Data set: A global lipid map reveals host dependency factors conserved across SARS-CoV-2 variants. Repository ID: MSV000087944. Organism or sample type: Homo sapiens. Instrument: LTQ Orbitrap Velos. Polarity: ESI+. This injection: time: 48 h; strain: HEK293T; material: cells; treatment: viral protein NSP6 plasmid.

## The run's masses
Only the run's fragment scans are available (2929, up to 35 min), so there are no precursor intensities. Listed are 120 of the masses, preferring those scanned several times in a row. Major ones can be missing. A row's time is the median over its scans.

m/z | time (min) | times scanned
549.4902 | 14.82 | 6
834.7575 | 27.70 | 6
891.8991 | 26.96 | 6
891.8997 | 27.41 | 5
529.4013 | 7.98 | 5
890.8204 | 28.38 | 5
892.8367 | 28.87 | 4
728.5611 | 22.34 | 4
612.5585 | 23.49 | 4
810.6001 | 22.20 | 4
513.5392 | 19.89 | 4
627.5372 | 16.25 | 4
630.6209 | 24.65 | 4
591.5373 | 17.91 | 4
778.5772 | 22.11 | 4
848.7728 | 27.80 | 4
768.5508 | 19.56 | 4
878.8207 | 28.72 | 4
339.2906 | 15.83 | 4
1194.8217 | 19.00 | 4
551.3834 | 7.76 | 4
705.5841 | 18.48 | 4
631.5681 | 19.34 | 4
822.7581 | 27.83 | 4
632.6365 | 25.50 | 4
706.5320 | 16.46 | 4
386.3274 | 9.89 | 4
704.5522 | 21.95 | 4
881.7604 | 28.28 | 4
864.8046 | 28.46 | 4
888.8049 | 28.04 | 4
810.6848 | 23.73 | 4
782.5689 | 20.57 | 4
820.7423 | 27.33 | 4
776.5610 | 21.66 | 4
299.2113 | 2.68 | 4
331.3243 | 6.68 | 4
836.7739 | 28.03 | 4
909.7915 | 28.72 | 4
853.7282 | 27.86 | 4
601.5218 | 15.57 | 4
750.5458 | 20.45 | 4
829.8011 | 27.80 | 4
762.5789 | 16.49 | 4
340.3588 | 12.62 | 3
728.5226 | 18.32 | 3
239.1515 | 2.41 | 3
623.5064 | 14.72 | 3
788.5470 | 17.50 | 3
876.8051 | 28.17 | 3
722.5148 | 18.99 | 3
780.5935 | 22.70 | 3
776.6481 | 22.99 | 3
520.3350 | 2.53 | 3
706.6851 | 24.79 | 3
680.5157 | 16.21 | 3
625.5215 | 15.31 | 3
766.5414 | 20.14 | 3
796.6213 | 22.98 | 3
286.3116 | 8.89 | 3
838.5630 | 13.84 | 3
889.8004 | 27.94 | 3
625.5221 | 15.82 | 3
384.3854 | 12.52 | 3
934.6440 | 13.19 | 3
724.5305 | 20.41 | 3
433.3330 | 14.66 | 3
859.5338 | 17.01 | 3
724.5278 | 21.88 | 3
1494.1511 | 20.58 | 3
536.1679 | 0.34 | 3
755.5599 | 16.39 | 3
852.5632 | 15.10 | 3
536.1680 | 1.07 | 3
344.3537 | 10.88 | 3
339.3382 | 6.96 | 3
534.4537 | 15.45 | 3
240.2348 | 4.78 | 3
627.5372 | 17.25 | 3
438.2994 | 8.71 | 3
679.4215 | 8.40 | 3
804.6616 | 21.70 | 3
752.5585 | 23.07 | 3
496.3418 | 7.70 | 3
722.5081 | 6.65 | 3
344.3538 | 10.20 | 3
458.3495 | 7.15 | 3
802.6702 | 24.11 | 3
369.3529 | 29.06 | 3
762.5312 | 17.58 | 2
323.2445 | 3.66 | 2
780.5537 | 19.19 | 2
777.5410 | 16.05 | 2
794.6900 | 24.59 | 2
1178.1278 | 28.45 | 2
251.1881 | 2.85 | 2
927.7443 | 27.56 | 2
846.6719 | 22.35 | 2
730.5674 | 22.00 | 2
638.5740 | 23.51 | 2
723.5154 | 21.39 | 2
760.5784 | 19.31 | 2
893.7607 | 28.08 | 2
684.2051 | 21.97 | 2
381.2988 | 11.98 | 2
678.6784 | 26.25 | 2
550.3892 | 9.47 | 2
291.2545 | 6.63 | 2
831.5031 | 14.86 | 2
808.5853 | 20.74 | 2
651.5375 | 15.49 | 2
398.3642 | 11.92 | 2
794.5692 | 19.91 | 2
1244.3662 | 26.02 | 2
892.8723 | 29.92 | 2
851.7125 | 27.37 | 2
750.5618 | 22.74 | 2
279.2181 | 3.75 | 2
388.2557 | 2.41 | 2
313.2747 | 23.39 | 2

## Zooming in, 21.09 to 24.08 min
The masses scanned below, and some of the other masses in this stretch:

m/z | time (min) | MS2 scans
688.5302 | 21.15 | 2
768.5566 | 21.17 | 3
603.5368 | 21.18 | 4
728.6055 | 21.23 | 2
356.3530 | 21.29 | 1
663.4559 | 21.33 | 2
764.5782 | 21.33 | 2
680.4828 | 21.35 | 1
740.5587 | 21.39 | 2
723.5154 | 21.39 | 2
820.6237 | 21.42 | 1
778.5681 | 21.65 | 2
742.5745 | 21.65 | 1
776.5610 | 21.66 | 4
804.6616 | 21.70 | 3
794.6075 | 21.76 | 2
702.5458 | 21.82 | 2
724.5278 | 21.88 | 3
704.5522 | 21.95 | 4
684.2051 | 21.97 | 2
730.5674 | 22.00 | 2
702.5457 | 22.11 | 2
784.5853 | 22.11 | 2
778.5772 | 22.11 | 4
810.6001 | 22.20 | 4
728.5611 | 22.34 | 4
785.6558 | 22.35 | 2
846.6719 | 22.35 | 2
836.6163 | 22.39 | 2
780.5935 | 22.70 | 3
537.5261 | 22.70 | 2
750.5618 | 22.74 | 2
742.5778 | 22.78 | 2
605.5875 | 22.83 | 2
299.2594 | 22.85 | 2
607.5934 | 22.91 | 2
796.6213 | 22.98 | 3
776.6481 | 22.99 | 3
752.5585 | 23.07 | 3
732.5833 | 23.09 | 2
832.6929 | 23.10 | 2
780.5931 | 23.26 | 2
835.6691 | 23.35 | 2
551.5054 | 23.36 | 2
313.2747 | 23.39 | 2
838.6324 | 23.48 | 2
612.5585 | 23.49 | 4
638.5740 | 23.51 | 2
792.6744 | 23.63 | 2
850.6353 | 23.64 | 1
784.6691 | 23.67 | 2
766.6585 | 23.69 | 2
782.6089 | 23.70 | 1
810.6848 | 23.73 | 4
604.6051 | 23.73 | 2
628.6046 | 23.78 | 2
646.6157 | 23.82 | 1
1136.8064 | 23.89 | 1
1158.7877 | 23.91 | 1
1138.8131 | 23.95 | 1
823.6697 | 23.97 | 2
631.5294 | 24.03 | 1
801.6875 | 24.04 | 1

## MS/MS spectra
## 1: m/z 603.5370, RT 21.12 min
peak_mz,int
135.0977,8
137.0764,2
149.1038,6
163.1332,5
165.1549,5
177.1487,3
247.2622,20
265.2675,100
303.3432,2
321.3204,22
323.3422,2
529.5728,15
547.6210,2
Ion formula probably C39H71O4+. Much of the strong signal is not assigned to this ion.

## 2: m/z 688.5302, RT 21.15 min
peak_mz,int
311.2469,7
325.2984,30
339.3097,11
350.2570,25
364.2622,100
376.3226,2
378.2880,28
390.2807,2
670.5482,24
Tentatively the lipid PE 33:0 (C38H76NO8P, [M+H-H2O]+). A better scan would help confirm this.
Fragment ions:
  364.2622 C18H39NO4P+

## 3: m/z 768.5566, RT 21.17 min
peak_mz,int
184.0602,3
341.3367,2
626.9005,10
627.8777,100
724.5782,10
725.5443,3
Ion formula probably C43H79NO8P+. Much of the strong signal is not assigned to this ion.

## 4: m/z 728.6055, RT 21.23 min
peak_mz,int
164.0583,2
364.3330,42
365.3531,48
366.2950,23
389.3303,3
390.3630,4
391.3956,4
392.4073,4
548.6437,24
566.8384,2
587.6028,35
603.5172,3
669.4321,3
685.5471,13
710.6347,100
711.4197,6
Ion formula probably C42H82NO8+. A better scan would help confirm this. Much of the strong signal is not assigned to this ion.

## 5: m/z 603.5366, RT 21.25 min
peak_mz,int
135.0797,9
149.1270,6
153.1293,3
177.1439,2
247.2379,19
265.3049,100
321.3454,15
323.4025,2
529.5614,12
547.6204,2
Ion formula probably C39H71O4+. Much of the strong signal is not assigned to this ion.

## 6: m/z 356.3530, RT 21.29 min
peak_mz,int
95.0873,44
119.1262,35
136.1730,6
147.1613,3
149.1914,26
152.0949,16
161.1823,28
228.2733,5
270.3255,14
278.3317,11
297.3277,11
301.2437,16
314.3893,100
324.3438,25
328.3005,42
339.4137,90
The ion is C22H46NO2+. A better scan would help confirm this. Much of the strong signal is not assigned to this ion.

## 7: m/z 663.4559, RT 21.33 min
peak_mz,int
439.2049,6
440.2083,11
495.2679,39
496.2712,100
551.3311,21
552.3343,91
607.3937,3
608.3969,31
[M+H]+ of C42H63O4P, probably Tris(2,4-di-tert-butylphenyl)phosphate, CC(C)(C)c1ccc(OP(=O)(Oc2ccc(C(C)(C)C)cc2C(C)(C)C)Oc2ccc(C(C)(C)C)cc2C(C)(C)C)c(C(C)(C)C)c1.

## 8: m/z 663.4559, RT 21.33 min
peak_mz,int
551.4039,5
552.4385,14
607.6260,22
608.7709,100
The ion is C42H64O4P+. A better scan would help confirm this. Much of the strong signal is not assigned to this ion.

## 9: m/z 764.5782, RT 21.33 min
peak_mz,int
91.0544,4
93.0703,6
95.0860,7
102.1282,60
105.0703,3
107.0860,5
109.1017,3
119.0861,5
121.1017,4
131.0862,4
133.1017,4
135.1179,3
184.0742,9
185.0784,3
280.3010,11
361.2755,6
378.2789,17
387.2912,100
Small ions: 119.0861 C9H11+, 107.0860 C8H11+, 102.1282 C6H16N+, 95.0860 C7H11+, 93.0703 C7H9+.

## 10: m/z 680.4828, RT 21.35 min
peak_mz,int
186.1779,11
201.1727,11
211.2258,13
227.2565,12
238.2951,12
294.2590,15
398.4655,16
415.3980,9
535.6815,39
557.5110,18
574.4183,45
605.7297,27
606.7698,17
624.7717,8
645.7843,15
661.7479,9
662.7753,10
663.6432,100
Ion formula probably C42H67NO4P+. Another ion of the same compound would help confirm this. Much of the strong signal is not assigned to this ion.

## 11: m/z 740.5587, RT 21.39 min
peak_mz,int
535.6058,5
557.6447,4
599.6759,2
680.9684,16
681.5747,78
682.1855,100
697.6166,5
The ion is C40H80NNaO7P+. A better scan would help confirm this. Much of the strong signal is not assigned to this ion.

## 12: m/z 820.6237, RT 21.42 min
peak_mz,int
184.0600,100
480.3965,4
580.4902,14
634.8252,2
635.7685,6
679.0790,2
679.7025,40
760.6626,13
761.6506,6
Ion formula probably C48H87NO7P+. A better scan would help confirm this.

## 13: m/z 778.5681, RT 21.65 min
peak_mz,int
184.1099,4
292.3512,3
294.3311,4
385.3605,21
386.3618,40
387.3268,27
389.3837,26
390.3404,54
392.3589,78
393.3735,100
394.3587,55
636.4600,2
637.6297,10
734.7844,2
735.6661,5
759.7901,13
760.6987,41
Ion formula probably C45H79NO7P+. What was isolated is the M+2 isotope of that ion.

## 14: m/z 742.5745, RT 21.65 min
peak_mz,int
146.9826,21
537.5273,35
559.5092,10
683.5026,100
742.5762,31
C40H82NNaO7P+; most likely C40H82NO7P as [M+Na]+. No structure assigned. Class: Glycerophospholipids.
Fragment ions:
  742.5762 precursor
  683.5026 C37H73NaO7P+ (C3H9N lost)
  537.5273 C35H69O3+
  146.9826 C2H5NaO4P+

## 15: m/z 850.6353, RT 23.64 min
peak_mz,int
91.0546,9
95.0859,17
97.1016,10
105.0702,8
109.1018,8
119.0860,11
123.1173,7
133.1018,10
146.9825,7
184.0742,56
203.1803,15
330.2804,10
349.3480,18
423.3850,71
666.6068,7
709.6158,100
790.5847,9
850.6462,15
The ion is C49H89NO8P+.
Fragment ions:
  709.6158 C47H81O4+ (C2H8NO4P lost)
  666.6068 C41H80NO5+ (C8H9O3P lost)
  423.3850 C27H51O3+
  349.3480 C24H45O+
  330.2804 C22H36NO+
  203.1803 C15H23+
  184.0742 C5H15NO4P+
  133.1018 C10H13+
  123.1173 C9H15+
  119.0860 C9H11+
  109.1018 C8H13+
  105.0702 C8H9+
  97.1016 C7H13+
  95.0859 C7H11+
  91.0546 C7H7+

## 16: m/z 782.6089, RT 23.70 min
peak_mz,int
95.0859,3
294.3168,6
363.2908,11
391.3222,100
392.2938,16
The ion is C45H85NO7P+.
Fragment ions:
  392.2938 C20H43NO4P+
  391.3222 C25H43O3+
  363.2908 C23H39O3+
  294.3168 C20H40N+

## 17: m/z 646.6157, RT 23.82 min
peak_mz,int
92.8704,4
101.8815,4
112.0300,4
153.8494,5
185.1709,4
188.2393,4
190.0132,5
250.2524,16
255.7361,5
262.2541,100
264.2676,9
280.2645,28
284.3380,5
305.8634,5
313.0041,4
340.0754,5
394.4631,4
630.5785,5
C42H80NO3+; most likely C42H79NO3 as [M+H]+. No structure assigned. A better scan would help confirm this.
Fragment ions:
  280.2645 C18H34NO+
  262.2541 C18H32N+

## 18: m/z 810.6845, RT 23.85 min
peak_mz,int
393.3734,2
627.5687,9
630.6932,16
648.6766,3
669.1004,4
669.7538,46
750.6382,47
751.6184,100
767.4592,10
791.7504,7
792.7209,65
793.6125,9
Ion formula probably C48H92NO8+. Much of the strong signal is not assigned to this ion.

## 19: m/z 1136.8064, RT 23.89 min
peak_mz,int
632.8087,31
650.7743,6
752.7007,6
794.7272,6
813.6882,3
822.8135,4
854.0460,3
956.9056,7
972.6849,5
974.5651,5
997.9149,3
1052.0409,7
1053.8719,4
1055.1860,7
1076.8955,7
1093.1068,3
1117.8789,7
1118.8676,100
Ion formula probably C60H114NO18+. A better scan would help confirm this. Much of the strong signal is not assigned to this ion.

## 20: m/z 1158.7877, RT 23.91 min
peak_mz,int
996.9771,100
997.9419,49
The ion is C60H113NNaO18+. Another ion of the same compound would help confirm this.

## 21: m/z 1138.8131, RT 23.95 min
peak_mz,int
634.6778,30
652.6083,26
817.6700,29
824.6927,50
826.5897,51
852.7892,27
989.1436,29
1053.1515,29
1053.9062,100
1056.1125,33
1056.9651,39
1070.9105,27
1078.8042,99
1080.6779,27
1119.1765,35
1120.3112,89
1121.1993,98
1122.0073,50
Ion formula probably C60H114NO18+. What was isolated is the M+2 isotope of that ion.

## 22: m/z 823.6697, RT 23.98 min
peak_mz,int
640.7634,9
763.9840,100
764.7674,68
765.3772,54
The ion is C46H93N2NaO6P+. A better scan would help confirm this. Much of the strong signal is not assigned to this ion.

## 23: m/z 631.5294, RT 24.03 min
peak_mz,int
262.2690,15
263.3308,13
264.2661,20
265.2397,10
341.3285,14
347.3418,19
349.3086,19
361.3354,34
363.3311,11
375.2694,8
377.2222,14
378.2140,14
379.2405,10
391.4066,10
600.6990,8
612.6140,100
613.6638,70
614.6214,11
Ion formula probably C38H72NaO5+. Another ion of the same compound would help confirm this.

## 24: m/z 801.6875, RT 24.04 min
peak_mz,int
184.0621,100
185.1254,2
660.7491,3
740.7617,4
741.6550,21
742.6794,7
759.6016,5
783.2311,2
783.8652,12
Ion formula probably C46H94N2O6P+.

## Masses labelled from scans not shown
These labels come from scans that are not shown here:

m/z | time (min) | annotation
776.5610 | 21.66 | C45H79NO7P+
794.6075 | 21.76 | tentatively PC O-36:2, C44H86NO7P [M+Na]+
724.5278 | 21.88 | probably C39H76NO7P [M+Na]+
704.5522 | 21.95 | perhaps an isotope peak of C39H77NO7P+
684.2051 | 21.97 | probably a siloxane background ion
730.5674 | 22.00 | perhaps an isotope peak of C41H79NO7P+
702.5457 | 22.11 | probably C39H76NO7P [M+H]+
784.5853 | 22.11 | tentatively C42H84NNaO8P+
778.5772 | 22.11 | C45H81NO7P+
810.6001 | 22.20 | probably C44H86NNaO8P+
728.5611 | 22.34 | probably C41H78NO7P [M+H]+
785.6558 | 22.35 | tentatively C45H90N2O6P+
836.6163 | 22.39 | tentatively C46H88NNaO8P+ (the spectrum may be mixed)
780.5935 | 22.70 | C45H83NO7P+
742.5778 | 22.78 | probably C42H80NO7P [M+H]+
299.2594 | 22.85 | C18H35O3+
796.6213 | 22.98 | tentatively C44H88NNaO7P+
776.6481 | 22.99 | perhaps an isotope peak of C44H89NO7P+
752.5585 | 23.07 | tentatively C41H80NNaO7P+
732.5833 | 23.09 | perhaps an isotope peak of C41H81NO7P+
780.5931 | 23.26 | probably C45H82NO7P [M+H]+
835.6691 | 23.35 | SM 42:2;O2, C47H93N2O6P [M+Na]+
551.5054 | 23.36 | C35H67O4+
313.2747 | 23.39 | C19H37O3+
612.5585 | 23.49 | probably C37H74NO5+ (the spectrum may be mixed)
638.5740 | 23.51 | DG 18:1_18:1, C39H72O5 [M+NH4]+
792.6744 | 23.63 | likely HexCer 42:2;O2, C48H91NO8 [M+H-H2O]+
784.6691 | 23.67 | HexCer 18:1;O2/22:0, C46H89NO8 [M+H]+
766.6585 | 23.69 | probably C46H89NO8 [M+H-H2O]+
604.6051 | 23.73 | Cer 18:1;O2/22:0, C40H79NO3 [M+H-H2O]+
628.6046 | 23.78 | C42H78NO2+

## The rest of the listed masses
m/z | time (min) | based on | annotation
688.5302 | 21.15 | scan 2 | tentatively PE 33:0, C38H76NO8P [M+H-H2O]+
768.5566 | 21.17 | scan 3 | tentatively C43H79NO8P+ (the spectrum may be mixed)
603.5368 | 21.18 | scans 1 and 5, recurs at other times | tentatively C39H71O4+ (the spectrum may be mixed) (perhaps background, or a peak's tail)
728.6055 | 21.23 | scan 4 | tentatively C42H82NO8+ (the spectrum may be mixed)
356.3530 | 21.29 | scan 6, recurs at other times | probably C22H46NO2+ (the spectrum may be mixed) (perhaps background, or a peak's tail)
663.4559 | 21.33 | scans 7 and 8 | likely Tris(2,4-di-tert-butylphenyl)phosphate, C42H63O4P [M+H]+, usually a lab contaminant
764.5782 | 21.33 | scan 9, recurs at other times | unknown (perhaps background, or a peak's tail)
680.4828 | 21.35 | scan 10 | tentatively C42H67NO4P+ (the spectrum may be mixed)
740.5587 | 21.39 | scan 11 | probably C40H80NNaO7P+ (the spectrum may be mixed)
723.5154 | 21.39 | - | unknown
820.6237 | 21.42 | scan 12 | tentatively C48H87NO7P+
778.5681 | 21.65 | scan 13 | perhaps an isotope peak of C45H79NO7P+
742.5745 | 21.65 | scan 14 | probably C40H82NO7P [M+Na]+
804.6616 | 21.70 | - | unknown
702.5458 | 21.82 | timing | probably [M+H]+ of the molecule that gives 724.5278 (C39H76NO7P)
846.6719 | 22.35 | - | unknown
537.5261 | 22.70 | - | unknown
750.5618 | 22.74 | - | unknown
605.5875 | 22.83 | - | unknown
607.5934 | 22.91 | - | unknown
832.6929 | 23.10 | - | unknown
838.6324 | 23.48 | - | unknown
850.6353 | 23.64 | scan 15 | C49H89NO8P+
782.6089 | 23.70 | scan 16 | C45H85NO7P+
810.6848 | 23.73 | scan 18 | tentatively C48H92NO8+ (the spectrum may be mixed)
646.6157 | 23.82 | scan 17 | probably C42H79NO3 [M+H]+
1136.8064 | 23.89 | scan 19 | tentatively C60H114NO18+ (the spectrum may be mixed)
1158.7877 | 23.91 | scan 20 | probably C60H113NNaO18+
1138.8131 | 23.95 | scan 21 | perhaps an isotope peak of C60H114NO18+
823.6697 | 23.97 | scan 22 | probably C46H93N2NaO6P+ (the spectrum may be mixed)
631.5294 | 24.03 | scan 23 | tentatively C38H72NaO5+
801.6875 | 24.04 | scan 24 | tentatively C46H94N2O6P+

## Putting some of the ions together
- At 21.88 min, 2 masses probably come from one molecule, C39H76NO7P: 724.5278 [M+Na]+ and 702.5458 [M+H]+.